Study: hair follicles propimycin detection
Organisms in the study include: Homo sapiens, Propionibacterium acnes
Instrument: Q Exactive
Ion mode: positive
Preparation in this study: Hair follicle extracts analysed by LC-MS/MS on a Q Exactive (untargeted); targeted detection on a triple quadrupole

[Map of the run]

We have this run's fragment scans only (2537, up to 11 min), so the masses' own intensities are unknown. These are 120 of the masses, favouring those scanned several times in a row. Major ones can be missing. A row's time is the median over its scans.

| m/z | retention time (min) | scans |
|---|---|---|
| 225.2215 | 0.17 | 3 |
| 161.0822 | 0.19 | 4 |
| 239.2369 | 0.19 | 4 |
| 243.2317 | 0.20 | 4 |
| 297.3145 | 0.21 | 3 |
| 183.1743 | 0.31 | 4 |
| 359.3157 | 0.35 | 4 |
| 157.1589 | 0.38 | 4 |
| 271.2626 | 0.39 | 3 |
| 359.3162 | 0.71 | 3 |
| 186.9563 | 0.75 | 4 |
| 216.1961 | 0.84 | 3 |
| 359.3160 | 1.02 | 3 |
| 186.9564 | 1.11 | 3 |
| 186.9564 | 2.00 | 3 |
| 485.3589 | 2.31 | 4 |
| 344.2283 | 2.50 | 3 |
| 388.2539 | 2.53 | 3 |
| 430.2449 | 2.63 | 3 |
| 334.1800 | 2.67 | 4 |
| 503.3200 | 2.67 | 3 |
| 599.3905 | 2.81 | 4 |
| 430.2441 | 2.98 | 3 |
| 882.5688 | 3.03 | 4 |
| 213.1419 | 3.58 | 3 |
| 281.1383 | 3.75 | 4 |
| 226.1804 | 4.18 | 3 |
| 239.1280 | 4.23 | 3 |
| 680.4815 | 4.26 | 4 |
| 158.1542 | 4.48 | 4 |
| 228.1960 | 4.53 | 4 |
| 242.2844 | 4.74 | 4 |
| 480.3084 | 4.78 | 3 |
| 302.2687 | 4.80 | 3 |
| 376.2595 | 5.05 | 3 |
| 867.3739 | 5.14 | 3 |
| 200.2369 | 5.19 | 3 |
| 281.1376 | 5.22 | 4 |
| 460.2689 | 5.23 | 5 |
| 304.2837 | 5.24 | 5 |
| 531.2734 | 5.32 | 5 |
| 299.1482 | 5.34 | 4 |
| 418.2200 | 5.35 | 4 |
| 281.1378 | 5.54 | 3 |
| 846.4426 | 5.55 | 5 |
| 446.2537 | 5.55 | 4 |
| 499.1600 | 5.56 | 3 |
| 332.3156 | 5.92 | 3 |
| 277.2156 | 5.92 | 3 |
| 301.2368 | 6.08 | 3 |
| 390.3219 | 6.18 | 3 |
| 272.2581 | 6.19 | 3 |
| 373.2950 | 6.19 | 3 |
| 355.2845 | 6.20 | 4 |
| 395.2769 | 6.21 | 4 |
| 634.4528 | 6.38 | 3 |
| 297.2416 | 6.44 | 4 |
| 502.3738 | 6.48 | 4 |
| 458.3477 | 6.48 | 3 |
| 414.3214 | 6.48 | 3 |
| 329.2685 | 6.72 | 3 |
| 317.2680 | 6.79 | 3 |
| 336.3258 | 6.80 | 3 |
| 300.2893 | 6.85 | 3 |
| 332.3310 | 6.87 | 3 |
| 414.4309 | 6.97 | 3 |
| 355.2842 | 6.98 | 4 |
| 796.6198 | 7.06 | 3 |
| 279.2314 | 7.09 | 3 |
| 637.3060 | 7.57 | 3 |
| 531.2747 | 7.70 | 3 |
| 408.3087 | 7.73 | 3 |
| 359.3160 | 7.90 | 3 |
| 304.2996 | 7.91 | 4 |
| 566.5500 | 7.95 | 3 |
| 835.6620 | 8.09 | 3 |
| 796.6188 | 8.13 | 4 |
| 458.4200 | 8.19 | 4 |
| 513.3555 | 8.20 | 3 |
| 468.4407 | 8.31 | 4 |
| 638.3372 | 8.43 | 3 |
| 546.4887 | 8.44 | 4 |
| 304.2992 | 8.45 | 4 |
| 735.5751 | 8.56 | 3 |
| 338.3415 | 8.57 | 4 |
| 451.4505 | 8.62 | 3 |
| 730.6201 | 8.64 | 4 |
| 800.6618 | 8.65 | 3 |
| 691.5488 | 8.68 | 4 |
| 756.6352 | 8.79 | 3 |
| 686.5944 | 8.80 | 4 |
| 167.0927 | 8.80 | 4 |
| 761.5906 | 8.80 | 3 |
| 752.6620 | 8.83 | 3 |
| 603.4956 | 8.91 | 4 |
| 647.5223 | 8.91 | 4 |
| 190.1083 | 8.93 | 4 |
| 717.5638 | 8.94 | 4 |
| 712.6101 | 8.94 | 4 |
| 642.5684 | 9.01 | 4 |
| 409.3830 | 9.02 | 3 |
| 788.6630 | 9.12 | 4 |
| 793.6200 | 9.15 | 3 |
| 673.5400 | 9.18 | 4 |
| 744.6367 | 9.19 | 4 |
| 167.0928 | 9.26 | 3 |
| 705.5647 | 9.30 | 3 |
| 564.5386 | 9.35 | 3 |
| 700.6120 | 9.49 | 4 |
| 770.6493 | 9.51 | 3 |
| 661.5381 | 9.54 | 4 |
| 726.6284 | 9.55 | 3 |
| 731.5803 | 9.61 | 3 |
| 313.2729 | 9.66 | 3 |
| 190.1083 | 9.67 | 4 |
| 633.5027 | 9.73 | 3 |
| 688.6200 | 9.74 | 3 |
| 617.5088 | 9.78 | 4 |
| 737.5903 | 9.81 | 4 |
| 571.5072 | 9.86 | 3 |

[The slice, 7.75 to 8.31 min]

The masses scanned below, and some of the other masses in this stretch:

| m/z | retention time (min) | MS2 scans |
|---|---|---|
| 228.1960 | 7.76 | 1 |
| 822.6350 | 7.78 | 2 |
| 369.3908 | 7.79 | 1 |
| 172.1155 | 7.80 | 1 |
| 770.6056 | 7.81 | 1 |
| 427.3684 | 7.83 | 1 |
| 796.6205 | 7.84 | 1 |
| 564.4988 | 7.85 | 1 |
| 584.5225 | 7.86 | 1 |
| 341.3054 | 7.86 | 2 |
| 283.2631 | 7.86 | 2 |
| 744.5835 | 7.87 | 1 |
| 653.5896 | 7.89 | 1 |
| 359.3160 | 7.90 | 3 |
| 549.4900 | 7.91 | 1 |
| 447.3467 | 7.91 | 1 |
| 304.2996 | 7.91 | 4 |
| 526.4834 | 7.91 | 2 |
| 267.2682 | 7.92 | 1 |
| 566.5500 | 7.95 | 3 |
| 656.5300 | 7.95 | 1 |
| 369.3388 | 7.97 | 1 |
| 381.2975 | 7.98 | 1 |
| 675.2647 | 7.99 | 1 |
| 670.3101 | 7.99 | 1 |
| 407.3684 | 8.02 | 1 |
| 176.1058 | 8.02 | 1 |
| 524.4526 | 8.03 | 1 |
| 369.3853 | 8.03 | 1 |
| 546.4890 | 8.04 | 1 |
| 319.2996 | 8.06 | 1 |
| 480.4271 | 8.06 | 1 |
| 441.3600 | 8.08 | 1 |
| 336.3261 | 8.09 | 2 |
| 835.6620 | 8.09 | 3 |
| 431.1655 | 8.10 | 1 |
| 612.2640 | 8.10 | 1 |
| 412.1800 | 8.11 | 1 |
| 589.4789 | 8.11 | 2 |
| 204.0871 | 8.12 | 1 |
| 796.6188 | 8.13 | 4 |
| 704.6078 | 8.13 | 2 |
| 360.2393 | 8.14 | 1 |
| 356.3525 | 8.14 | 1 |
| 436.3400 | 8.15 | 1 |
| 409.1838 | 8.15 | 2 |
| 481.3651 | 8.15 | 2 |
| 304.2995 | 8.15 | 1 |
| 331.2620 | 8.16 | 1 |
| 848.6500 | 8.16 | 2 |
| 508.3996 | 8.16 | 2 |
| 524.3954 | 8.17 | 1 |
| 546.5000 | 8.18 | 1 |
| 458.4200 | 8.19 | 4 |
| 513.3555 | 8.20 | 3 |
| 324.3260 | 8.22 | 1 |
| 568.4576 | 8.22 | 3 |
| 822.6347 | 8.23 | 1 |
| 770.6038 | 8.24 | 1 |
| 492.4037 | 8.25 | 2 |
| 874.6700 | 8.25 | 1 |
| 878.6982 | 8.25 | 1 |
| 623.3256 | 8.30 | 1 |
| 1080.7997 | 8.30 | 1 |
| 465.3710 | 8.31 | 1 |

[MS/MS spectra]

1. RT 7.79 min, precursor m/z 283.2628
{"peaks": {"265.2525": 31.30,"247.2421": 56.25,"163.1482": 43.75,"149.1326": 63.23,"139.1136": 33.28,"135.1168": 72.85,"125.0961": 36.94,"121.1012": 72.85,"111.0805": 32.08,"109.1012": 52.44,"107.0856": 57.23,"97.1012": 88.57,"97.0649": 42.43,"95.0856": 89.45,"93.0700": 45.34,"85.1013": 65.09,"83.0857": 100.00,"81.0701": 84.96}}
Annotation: Likely formula C18H34O2 ([M+H]+, ion C18H35O2+).
Fragment ions:
- m/z 265.2525 C18H33O+ (loss of H2O)
- m/z 247.2421 C18H31+ (loss of 2 H2O)
- m/z 149.1326 C11H17+
- m/z 125.0961 C8H13O+ (loss of C10H22O)
- m/z 111.0805 C7H11O+ (loss of C11H24O)
- m/z 109.1012 C8H13+ (loss of C10H22O2)
- m/z 107.0856 C8H11+
- m/z 97.1012 C7H13+ (loss of C11H22O2)
- m/z 97.0649 C6H9O+ (loss of C12H26O)
- m/z 95.0856 C7H11+ (loss of C11H24O2)
- m/z 93.0700 C7H9+
- m/z 85.1013 C6H13+ (loss of C12H22O2)
- m/z 83.0857 C6H11+
- m/z 81.0701 C6H9+

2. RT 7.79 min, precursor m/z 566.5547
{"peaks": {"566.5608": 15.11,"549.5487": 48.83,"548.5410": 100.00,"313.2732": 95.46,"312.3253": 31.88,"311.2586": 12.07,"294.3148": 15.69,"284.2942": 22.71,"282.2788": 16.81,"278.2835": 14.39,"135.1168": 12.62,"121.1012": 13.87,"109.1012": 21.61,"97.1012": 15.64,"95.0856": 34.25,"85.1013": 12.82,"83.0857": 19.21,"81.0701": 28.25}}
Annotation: Likely the lipid Cer 36:1;O2 (C36H71NO3, [M+H]+).
Fragment ions:
- m/z 548.5410 C36H70NO2+ (loss of H2O)
- m/z 313.2732 C19H37O3+
- m/z 312.3253 C20H42NO+
- m/z 311.2586 C19H35O3+
- m/z 294.3148 C20H40N+
- m/z 284.2942 C18H38NO+
- m/z 282.2788 C18H36NO+
- m/z 278.2835 C19H36N+
- m/z 109.1012 C8H13+
- m/z 97.1012 C7H13+
- m/z 95.0856 C7H11+
- m/z 85.1013 C6H13+
- m/z 83.0857 C6H11+
- m/z 81.0701 C6H9+

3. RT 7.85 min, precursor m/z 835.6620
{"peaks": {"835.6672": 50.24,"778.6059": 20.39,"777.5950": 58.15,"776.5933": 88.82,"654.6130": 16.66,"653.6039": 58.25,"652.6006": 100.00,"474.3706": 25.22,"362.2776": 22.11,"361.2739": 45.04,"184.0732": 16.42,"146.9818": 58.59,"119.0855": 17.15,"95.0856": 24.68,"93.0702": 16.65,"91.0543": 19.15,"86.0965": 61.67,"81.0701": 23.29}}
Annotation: Likely the lipid SM 42:2;O2 (C47H93N2O6P, [M+Na]+). This scan alone may not settle the call.
Fragment ions:
- m/z 835.6672 precursor
- m/z 778.6059 C44H86NNaO6P+ (loss of C3H7N)
- m/z 776.5933 C44H84NNaO6P+ (loss of C3H9N)
- m/z 146.9818 C2H5NaO4P+
- m/z 119.0855 C9H11+
- m/z 95.0856 C7H11+
- m/z 93.0702 C7H9+
- m/z 91.0543 C7H7+
- m/z 86.0965 C5H12N+
- m/z 81.0701 C6H9+

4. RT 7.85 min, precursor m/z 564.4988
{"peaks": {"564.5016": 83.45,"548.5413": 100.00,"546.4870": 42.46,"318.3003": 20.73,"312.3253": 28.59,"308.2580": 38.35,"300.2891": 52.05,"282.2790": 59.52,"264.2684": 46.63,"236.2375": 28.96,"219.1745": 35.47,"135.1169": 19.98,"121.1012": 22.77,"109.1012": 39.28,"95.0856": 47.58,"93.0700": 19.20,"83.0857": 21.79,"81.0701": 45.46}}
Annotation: Mass differences fit H2O to 546.4870. Low-mass fragments fit 109.1012 C8H13+, 95.0856 C7H11+, 93.0700 C7H9+, 83.0857 C6H11+, 81.0701 C6H9+.

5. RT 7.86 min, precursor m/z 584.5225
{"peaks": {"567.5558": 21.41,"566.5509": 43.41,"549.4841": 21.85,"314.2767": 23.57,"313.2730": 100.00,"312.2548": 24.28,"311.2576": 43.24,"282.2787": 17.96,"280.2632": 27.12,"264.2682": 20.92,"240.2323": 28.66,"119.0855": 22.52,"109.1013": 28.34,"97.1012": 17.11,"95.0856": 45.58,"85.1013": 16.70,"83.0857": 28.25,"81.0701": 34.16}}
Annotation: Best ion formula, uncertain: C35H70NO5+. This scan alone may not settle the call.
Fragment ions:
- m/z 313.2730 C19H37O3+
- m/z 312.2548 C18H34NO3+
- m/z 311.2576 C19H35O3+
- m/z 282.2787 C18H36NO+
- m/z 280.2632 C18H34NO+
- m/z 264.2682 C18H34N+
- m/z 240.2323 C15H30NO+
- m/z 119.0855 C9H11+
- m/z 109.1013 C8H13+
- m/z 97.1012 C7H13+
- m/z 95.0856 C7H11+
- m/z 85.1013 C6H13+
- m/z 83.0857 C6H11+
- m/z 81.0701 C6H9+

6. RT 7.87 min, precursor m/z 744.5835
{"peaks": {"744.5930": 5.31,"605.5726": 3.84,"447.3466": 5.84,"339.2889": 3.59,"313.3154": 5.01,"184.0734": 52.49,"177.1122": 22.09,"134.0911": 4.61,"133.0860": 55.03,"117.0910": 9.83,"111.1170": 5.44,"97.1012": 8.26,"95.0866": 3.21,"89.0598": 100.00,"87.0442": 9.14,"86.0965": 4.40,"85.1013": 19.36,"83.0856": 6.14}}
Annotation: Low-mass fragments fit 111.1170 C8H15+, 97.1012 C7H13+, 89.0598 C4H9O2+, 87.0442 C4H7O2+, 85.1013 C6H13+, 83.0856 C6H11+. Commonly read as 89.0598 (polyethylene glycol unit), though other structures fit.

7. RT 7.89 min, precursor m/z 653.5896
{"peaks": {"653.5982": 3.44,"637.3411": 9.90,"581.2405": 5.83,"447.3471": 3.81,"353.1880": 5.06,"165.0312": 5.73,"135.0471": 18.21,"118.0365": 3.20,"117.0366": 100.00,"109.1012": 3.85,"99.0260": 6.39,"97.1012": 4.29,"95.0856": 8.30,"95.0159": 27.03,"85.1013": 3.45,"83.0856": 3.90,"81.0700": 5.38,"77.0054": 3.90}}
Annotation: Low-mass fragments fit 95.0856 C7H11+, 81.0700 C6H9+.

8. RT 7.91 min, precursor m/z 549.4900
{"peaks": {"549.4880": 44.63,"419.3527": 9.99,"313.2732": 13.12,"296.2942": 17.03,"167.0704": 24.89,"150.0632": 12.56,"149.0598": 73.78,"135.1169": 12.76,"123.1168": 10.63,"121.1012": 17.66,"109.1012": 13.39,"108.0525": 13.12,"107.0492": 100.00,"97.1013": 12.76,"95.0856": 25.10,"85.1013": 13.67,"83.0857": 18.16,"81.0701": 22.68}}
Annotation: Best ion formula, uncertain: C35H65O4+. This scan alone may not settle the call.
Fragment ions:
- m/z 549.4880 precursor
- m/z 419.3527 C27H47O3+ (loss of C8H18O)
- m/z 313.2732 C19H37O3+
- m/z 167.0704 C9H11O3+
- m/z 149.0598 C9H9O2+
- m/z 109.1012 C8H13+
- m/z 107.0492 C7H7O+
- m/z 97.1013 C7H13+
- m/z 95.0856 C7H11+
- m/z 85.1013 C6H13+
- m/z 83.0857 C6H11+
- m/z 81.0701 C6H9+

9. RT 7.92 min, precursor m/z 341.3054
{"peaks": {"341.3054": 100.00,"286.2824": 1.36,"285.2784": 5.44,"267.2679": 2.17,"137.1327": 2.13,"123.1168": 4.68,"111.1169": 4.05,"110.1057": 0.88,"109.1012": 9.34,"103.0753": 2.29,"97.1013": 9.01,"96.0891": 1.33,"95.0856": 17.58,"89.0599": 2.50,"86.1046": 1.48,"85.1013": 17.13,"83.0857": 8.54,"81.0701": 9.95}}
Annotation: A weak lead: MG 18:0, C21H42O4, [M+H-H2O]+.
Fragment ions:
- m/z 341.3054 precursor
- m/z 285.2784 C18H37O2+ (loss of C3H4O)
- m/z 267.2679 C18H35O+ (loss of C3H6O2)
- m/z 137.1327 C10H17+
- m/z 111.1169 C8H15+
- m/z 109.1012 C8H13+
- m/z 103.0753 C5H11O2+
- m/z 97.1013 C7H13+
- m/z 95.0856 C7H11+
- m/z 85.1013 C6H13+
- m/z 83.0857 C6H11+
- m/z 81.0701 C6H9+

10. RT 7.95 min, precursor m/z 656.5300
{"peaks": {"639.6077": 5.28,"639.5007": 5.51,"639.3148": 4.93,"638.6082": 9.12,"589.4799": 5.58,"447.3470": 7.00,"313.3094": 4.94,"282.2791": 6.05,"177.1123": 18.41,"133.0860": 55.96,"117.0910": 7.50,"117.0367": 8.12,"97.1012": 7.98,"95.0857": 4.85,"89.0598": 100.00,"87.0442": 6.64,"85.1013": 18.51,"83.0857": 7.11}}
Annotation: [M+NH4]+ of C34H70O10; a weak lead is CCCCCCCCCCCCCCCCOCCOCCOCCOCCOCCOCCOCCOCCOCCO or something close to it.
Fragment ions:
- m/z 639.5007 C34H71O10+ (loss of NH3)
- m/z 313.3094 C20H41O2+
- m/z 282.2791 C18H36NO+
- m/z 117.0910 C6H13O2+
- m/z 97.1012 C7H13+
- m/z 95.0857 C7H11+
- m/z 87.0442 C4H7O2+
- m/z 85.1013 C6H13+
- m/z 83.0857 C6H11+

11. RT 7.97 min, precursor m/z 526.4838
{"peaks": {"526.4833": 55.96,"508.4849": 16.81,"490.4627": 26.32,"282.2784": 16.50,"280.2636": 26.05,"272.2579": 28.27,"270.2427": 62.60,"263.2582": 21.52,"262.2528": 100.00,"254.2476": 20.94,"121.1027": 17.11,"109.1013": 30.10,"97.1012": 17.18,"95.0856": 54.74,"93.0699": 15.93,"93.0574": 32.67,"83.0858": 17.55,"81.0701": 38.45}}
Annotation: Composition C32H64NO4+; not identified further.
Fragment ions:
- m/z 526.4833 precursor
- m/z 490.4627 C32H60NO2+ (loss of 2 H2O)
- m/z 282.2784 C18H36NO+
- m/z 280.2636 C18H34NO+
- m/z 272.2579 C16H34NO2+
- m/z 270.2427 C16H32NO2+
- m/z 262.2528 C18H32N+
- m/z 254.2476 C16H32NO+
- m/z 109.1013 C8H13+
- m/z 97.1012 C7H13+
- m/z 95.0856 C7H11+
- m/z 93.0699 C7H9+
- m/z 93.0574 C6H7N+•
- m/z 83.0858 C6H11+
- m/z 81.0701 C6H9+

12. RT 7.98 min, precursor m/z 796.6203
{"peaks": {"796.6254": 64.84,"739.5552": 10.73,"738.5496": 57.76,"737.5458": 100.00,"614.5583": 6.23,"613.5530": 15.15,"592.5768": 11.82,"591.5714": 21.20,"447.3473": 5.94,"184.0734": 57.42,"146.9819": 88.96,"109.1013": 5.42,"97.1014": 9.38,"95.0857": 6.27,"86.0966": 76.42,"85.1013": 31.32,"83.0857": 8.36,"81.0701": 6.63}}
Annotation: Mass differences fit C3H9N to 737.5458. Low-mass fragments fit 109.1013 C8H13+, 97.1014 C7H13+, 95.0857 C7H11+, 86.0966 C5H12N+, 85.1013 C6H13+, 83.0857 C6H11+, 81.0701 C6H9+. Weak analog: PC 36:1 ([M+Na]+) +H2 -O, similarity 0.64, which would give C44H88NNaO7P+.

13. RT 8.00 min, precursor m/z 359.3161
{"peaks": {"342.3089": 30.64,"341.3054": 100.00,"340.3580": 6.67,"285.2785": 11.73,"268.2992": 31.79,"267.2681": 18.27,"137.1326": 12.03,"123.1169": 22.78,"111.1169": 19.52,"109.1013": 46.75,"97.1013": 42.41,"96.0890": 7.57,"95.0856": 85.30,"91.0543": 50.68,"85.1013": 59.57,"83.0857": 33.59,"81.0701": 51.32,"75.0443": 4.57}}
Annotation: Appears at about the same time as scan 9, and together they fit one molecule, C21H42O4, as [M+H-H2O]+ there and [M+H]+ here. Level 3: C21H42O4 | [M+H]+ | MG 18:0 or isomer.
Fragment ions:
- m/z 341.3054 C21H41O3+ (loss of H2O)
- m/z 285.2785 C18H37O2+ (loss of C3H6O2)
- m/z 267.2681 C18H35O+ (loss of C3H8O3)
- m/z 137.1326 C10H17+
- m/z 111.1169 C8H15+
- m/z 109.1013 C8H13+
- m/z 97.1013 C7H13+
- m/z 95.0856 C7H11+
- m/z 85.1013 C6H13+
- m/z 83.0857 C6H11+
- m/z 81.0701 C6H9+
- m/z 75.0443 C3H7O2+

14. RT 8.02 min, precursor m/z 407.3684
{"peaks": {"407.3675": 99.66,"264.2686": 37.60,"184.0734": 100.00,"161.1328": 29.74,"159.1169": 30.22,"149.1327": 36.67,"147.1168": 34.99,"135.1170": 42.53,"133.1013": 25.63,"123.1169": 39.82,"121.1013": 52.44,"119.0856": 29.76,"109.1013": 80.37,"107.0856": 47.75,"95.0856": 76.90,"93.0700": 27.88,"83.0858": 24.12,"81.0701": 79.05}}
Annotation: Low-mass fragments fit 161.1328 C12H17+, 159.1169 C12H15+, 149.1327 C11H17+, 147.1168 C11H15+, 133.1013 C10H13+, 119.0856 C9H11+, 109.1013 C8H13+, 107.0856 C8H11+, 95.0856 C7H11+, 93.0700 C7H9+, 83.0858 C6H11+, 81.0701 C6H9+.

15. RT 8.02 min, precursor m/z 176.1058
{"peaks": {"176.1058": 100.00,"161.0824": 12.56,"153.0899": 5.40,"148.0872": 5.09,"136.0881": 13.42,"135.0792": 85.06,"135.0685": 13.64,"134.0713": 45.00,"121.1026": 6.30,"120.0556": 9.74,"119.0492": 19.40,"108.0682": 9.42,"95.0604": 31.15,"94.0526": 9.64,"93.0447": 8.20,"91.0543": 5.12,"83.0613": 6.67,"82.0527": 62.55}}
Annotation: Best ion formula, uncertain: C11H14NO+. This spectrum alone may not be enough to confirm it.

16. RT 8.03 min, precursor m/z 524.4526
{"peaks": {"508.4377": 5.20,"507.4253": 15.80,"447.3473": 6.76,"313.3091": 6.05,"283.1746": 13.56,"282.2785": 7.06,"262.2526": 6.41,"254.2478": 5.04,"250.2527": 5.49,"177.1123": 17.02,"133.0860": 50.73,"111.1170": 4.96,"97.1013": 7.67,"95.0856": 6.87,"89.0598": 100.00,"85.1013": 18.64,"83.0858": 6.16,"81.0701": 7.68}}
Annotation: [M+NH4]+ of C28H58O7; a weak lead is CCCCCCCCCCCCCCCCOCCOCCOCCOCCOCCOCCO or something close to it.
Fragment ions:
- m/z 507.4253 C28H59O7+ (loss of NH3)
- m/z 283.1746 C12H27O7+
- m/z 282.2785 C18H36NO+
- m/z 262.2526 C18H32N+
- m/z 254.2478 C16H32NO+
- m/z 250.2527 C17H32N+
- m/z 111.1170 C8H15+
- m/z 97.1013 C7H13+
- m/z 95.0856 C7H11+
- m/z 85.1013 C6H13+
- m/z 83.0858 C6H11+
- m/z 81.0701 C6H9+

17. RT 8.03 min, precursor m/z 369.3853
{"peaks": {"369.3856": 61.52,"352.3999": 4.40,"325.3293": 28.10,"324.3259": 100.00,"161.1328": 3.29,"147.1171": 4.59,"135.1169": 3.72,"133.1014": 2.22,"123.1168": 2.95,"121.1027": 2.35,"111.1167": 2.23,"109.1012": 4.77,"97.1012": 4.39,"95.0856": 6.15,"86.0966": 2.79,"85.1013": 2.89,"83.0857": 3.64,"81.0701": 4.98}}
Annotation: Likely Stearamidopropyl dimethylamine, CCCCCCCCCCCCCCCCCC(=O)NCCCN(C)C or a close isomer (C23H48N2O, [M+H]+).
Fragment ions:
- m/z 369.3856 precursor
- m/z 324.3259 C21H42NO+ (loss of C2H7N)
- m/z 147.1171 C11H15+
- m/z 109.1012 C8H13+
- m/z 97.1012 C7H13+
- m/z 95.0856 C7H11+
- m/z 81.0701 C6H9+

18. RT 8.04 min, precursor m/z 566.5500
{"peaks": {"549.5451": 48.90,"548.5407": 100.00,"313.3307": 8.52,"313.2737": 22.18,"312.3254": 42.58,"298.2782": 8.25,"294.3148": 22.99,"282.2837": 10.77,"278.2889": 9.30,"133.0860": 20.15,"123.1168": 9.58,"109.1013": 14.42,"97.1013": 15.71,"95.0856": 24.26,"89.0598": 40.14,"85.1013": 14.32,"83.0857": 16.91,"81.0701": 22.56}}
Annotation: A weak lead: Cer 36:1;O2, C36H71NO3, [M+H]+.
Fragment ions:
- m/z 548.5407 C36H70NO2+ (loss of H2O)
- m/z 313.2737 C19H37O3+
- m/z 312.3254 C20H42NO+
- m/z 294.3148 C20H40N+
- m/z 109.1013 C8H13+
- m/z 97.1013 C7H13+
- m/z 95.0856 C7H11+
- m/z 85.1013 C6H13+
- m/z 83.0857 C6H11+
- m/z 81.0701 C6H9+

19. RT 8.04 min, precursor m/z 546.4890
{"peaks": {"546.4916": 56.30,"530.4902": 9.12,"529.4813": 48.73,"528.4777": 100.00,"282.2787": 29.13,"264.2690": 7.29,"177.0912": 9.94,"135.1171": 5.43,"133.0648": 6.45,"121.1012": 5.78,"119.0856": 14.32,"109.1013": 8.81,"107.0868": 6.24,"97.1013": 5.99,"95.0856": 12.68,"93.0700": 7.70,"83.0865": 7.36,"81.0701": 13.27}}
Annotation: A weak lead: Cer 35:4;O2, C35H63NO3, [M+H]+.
Fragment ions:
- m/z 546.4916 precursor
- m/z 528.4777 C35H62NO2+ (loss of H2O)
- m/z 282.2787 C18H36NO+
- m/z 264.2690 C18H34N+
- m/z 177.0912 C11H13O2+
- m/z 133.0648 C9H9O+
- m/z 119.0856 C9H11+
- m/z 109.1013 C8H13+
- m/z 97.1013 C7H13+
- m/z 95.0856 C7H11+
- m/z 93.0700 C7H9+
- m/z 83.0865 C6H11+
- m/z 81.0701 C6H9+

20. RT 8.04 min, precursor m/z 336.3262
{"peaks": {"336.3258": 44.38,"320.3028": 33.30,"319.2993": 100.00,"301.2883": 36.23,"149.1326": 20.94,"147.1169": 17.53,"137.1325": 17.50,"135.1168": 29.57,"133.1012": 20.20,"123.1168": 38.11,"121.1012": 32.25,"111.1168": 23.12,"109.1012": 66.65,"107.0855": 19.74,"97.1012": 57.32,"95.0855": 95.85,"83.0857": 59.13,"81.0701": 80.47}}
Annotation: Likely formula C22H41NO ([M+H]+, ion C22H42NO+).
Fragment ions:
- m/z 336.3258 precursor
- m/z 319.2993 C22H39O+ (loss of NH3)
- m/z 301.2883 C22H37+ (loss of H2O + NH3)
- m/z 149.1326 C11H17+ (loss of C11H25NO)
- m/z 147.1169 C11H15+
- m/z 137.1325 C10H17+ (loss of C12H25NO)
- m/z 133.1012 C10H13+
- m/z 111.1168 C8H15+
- m/z 109.1012 C8H13+
- m/z 107.0855 C8H11+
- m/z 97.1012 C7H13+
- m/z 95.0855 C7H11+
- m/z 83.0857 C6H11+
- m/z 81.0701 C6H9+

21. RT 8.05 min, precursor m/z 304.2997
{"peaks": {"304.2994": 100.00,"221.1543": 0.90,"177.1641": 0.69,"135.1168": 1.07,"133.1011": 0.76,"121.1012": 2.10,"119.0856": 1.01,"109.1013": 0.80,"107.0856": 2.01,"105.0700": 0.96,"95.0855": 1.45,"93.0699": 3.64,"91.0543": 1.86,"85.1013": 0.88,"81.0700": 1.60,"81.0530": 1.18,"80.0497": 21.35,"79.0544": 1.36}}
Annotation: Likely Cetylpyridinium, CCCCCCCCCCCCCCCC[n+]1ccccc1 or a close isomer (C21H38N, [M]+).
Fragment ions:
- m/z 304.2994 precursor
- m/z 119.0856 C9H11+ (loss of C12H27N)
- m/z 107.0856 C8H11+ (loss of C13H27N)
- m/z 105.0700 C8H9+ (loss of C13H29N)
- m/z 95.0855 C7H11+
- m/z 93.0699 C7H9+
- m/z 91.0543 C7H7+
- m/z 85.1013 C6H13+
- m/z 81.0700 C6H9+
- m/z 80.0497 C5H6N+
- m/z 79.0544 C6H7+

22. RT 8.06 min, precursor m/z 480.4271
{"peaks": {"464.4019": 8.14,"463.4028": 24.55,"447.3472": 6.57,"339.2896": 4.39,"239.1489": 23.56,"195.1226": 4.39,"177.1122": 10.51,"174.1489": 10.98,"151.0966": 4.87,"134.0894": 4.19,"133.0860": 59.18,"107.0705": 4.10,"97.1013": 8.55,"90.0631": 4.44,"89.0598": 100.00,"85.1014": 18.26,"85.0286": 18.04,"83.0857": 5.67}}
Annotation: [M+NH4]+ of C26H54O6; a weak lead is 2-[2-[2-[2-(2-hexadecoxyethoxy)ethoxy]ethoxy]ethoxy]ethanol, CCCCCCCCCCCCCCCCOCCOCCOCCOCCOCCO or something close to it. Likely class: Organooxygen compounds.
Possible structures for C26H54O6 [M+NH4]+ (probability):
- 2-[2-[2-[2-(2-hexadecoxyethoxy)ethoxy]ethoxy]ethoxy]ethanol, CCCCCCCCCCCCCCCCOCCOCCOCCOCCOCCO: 34%
- something else: 66%
Fragment ions:
- m/z 239.1489 C10H23O6+
- m/z 195.1226 C8H19O5+
- m/z 174.1489 C9H20NO2+
- m/z 151.0966 C6H15O4+
- m/z 107.0705 C4H11O3+
- m/z 97.1013 C7H13+
- m/z 85.1014 C6H13+
- m/z 85.0286 C4H5O2+
- m/z 83.0857 C6H11+

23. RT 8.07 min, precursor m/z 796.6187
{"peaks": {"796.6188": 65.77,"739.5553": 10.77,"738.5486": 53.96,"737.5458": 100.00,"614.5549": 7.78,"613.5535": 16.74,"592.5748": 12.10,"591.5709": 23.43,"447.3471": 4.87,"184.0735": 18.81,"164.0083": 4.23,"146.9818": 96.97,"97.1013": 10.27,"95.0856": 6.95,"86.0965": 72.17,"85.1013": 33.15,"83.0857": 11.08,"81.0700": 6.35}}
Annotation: Likely formula C44H88NO7P ([M+Na]+, ion C44H88NNaO7P+).
Fragment ions:
- m/z 796.6188 precursor
- m/z 737.5458 C41H79NaO7P+ (loss of C3H9N)
- m/z 164.0083 C2H8NNaO4P+
- m/z 146.9818 C2H5NaO4P+
- m/z 97.1013 C7H13+
- m/z 95.0856 C7H11+
- m/z 86.0965 C5H12N+
- m/z 85.1013 C6H13+
- m/z 83.0857 C6H11+
- m/z 81.0700 C6H9+

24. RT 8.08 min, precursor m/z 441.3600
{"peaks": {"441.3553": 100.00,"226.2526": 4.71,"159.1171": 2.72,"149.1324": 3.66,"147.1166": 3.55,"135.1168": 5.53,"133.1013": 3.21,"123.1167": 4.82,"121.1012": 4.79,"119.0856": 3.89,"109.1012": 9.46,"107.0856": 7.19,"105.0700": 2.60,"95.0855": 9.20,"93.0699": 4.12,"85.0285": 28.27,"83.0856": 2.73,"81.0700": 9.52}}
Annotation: Low-mass fragments fit 159.1171 C12H15+, 149.1324 C11H17+, 147.1166 C11H15+, 133.1013 C10H13+, 119.0856 C9H11+, 109.1012 C8H13+, 107.0856 C8H11+, 105.0700 C8H9+, 95.0855 C7H11+, 93.0699 C7H9+, 85.0285 C4H5O2+, 83.0856 C6H11+, 81.0700 C6H9+. Tentative formulas, best first: C25H50N2O2P+, score 0.09.

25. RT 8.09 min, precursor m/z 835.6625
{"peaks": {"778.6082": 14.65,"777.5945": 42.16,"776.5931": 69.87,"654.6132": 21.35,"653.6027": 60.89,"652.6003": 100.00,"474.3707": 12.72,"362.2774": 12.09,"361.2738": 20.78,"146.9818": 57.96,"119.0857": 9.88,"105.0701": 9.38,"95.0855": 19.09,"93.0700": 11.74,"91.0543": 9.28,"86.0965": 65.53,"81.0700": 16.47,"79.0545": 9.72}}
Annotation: Lipid SM 42:2;O2 (C47H93N2O6P, [M+Na]+); chains and positions are not fixed.
Fragment ions:
- m/z 778.6082 C44H86NNaO6P+ (loss of C3H7N)
- m/z 776.5931 C44H84NNaO6P+ (loss of C3H9N)
- m/z 146.9818 C2H5NaO4P+
- m/z 119.0857 C9H11+
- m/z 105.0701 C8H9+
- m/z 95.0855 C7H11+
- m/z 93.0700 C7H9+
- m/z 91.0543 C7H7+
- m/z 86.0965 C5H12N+
- m/z 81.0700 C6H9+
- m/z 79.0545 C6H7+

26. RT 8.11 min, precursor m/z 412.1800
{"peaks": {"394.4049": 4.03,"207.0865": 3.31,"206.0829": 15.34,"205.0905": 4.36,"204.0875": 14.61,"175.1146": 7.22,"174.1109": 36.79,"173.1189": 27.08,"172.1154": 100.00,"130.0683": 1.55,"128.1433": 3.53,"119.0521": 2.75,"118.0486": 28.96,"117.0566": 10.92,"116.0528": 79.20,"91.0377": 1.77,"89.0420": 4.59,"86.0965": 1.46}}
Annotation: Unknown.

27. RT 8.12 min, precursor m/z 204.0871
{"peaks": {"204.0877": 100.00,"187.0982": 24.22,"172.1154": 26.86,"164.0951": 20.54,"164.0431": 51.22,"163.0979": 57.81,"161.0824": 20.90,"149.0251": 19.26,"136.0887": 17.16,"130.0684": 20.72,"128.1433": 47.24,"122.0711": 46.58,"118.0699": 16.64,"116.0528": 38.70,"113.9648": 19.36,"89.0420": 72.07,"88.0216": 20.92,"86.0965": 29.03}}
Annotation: Mass differences fit HNCO to 161.0824. Low-mass fragments fit 122.0711 C6H8N3+, 86.0965 C5H12N+. Commonly read as 86.0965 (leucine or isoleucine immonium), though other structures fit.

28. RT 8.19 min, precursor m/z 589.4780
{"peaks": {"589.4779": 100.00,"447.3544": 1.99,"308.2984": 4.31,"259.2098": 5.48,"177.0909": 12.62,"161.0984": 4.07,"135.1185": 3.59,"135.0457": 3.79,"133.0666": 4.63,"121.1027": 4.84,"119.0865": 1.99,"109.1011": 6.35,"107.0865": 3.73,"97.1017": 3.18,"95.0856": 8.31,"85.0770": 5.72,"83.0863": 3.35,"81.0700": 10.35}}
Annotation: Best ion formula, uncertain: C35H66NaO5+. This scan alone may not settle the call.
Fragment ions:
- m/z 589.4779 precursor
- m/z 177.0909 C11H13O2+
- m/z 119.0865 C9H11+
- m/z 109.1011 C8H13+
- m/z 107.0865 C8H11+
- m/z 97.1017 C7H13+
- m/z 95.0856 C7H11+
- m/z 83.0863 C6H11+
- m/z 81.0700 C6H9+

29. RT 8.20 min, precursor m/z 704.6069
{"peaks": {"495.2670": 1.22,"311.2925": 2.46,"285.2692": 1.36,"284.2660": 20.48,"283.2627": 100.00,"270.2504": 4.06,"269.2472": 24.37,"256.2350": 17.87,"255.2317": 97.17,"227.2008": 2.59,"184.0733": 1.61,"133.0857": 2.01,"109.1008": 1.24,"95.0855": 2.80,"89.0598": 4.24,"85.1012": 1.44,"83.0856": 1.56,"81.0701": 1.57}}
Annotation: Tentative formulas, best first: C40H82NO8+, score 0.16.

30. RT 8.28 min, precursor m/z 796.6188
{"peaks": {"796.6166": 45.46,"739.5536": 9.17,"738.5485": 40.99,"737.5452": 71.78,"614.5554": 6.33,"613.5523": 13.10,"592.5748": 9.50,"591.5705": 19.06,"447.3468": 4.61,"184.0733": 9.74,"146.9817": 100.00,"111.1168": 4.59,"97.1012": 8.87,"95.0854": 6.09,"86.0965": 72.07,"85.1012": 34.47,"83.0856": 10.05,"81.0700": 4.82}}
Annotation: Likely formula C44H88NO7P ([M+Na]+, ion C44H88NNaO7P+).
Fragment ions:
- m/z 796.6166 precursor
- m/z 737.5452 C41H79NaO7P+ (loss of C3H9N)
- m/z 146.9817 C2H5NaO4P+
- m/z 111.1168 C8H15+
- m/z 97.1012 C7H13+
- m/z 95.0854 C7H11+
- m/z 86.0965 C5H12N+
- m/z 85.1012 C6H13+
- m/z 83.0856 C6H11+
- m/z 81.0700 C6H9+

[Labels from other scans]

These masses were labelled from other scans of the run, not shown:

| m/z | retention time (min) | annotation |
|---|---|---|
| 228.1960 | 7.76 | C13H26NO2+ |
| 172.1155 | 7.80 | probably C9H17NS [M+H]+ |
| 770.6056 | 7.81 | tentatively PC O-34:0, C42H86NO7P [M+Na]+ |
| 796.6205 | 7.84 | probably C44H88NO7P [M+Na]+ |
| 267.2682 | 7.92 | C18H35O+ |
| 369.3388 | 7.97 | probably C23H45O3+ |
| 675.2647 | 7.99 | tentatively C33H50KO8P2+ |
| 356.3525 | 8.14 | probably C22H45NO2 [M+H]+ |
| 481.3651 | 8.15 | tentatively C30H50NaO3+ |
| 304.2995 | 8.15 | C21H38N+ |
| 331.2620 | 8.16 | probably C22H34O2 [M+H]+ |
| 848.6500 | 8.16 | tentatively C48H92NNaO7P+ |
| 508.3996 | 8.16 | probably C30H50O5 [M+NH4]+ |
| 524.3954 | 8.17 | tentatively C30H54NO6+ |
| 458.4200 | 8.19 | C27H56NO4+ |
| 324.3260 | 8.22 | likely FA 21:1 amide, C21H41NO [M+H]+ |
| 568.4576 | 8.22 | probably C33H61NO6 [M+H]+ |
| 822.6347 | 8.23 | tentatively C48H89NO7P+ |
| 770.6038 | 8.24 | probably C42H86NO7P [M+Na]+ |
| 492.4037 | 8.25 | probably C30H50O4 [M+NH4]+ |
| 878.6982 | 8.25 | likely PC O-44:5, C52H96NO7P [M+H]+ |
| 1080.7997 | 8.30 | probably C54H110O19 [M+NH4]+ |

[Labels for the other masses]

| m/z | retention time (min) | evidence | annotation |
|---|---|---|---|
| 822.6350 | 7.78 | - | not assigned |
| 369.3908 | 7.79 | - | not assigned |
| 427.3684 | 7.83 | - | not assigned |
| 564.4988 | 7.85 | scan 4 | not assigned |
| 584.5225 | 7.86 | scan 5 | tentatively C35H70NO5+ |
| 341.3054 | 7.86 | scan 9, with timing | probably [M+H-H2O]+ of the molecule that gives 359.3160 (tentatively MG 18:0 or an isomer) |
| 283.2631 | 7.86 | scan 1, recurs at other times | probably C18H34O2 [M+H]+ (perhaps background, or a peak's tail) |
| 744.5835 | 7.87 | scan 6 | not assigned |
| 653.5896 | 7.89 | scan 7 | not assigned |
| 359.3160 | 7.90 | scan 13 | tentatively MG 18:0 or an isomer, C21H42O4 [M+H]+ |
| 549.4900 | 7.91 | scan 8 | tentatively C35H65O4+ |
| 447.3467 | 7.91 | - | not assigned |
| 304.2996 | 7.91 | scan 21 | likely Cetylpyridinium or an isomer, C21H38N [M]+, usually a lab contaminant |
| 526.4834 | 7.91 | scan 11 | C32H64NO4+ |
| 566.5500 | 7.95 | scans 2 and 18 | likely Cer 36:1;O2, C36H71NO3 [M+H]+ |
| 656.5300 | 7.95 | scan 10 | tentatively CCCCCCCCCCCCCCCCOCCOCCOCCOCCOCCOCCOCCOCCOCCO or an isomer, C34H70O10 [M+NH4]+, usually a lab contaminant |
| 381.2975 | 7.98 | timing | probably [M+Na]+ of the molecule that gives 359.3160 (tentatively MG 18:0 or an isomer) |
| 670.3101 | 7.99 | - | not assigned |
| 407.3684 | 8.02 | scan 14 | not assigned |
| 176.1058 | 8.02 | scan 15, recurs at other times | tentatively C11H14NO+ (perhaps background, or a peak's tail) |
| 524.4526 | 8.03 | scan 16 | tentatively CCCCCCCCCCCCCCCCOCCOCCOCCOCCOCCOCCO or an isomer, C28H58O7 [M+NH4]+, usually a lab contaminant |
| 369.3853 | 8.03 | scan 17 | likely Stearamidopropyl dimethylamine or an isomer, C23H48N2O [M+H]+, usually a lab contaminant |
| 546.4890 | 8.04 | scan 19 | tentatively Cer 35:4;O2, C35H63NO3 [M+H]+ |
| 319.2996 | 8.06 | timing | probably [M+H-NH3]+ of the molecule that gives 336.3261 (C22H41NO) |
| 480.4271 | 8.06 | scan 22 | tentatively 2-[2-[2-[2-(2-hexadecoxyethoxy)ethoxy]ethoxy]ethoxy]ethanol or an isomer, C26H54O6 [M+NH4]+, usually a lab contaminant |
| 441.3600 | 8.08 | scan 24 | not assigned |
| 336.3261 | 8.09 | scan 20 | probably C22H41NO [M+H]+ |
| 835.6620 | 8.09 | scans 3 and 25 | likely SM 42:2;O2, C47H93N2O6P [M+Na]+ |
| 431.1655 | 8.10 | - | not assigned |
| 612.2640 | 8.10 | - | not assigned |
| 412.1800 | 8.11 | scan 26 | not assigned |
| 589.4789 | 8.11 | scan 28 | tentatively C35H66NaO5+ |
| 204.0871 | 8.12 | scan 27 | not assigned |
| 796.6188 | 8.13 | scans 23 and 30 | probably C44H88NO7P [M+Na]+ |
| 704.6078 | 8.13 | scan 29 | not assigned |
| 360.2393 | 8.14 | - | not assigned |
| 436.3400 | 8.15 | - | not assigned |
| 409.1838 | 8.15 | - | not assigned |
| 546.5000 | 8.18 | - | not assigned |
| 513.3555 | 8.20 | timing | probably [M+Na]+ of the molecule that gives 508.3996 (C30H50O5) |
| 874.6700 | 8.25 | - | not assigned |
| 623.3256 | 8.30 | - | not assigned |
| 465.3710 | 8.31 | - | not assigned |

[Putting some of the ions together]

- At 7.90 min, 3 masses probably come from one molecule, tentatively MG 18:0 or an isomer (C21H42O4): 359.3160 [M+H]+, 381.2975 [M+Na]+ and 341.3054 [M+H-H2O]+.
- At 8.09 min, 2 masses probably come from one molecule, C22H41NO: 336.3261 [M+H]+ and 319.2996 [M+H-NH3]+.
- At 8.16 min, 2 masses probably come from one molecule, C30H50O5: 508.3996 [M+NH4]+ and 513.3555 [M+Na]+.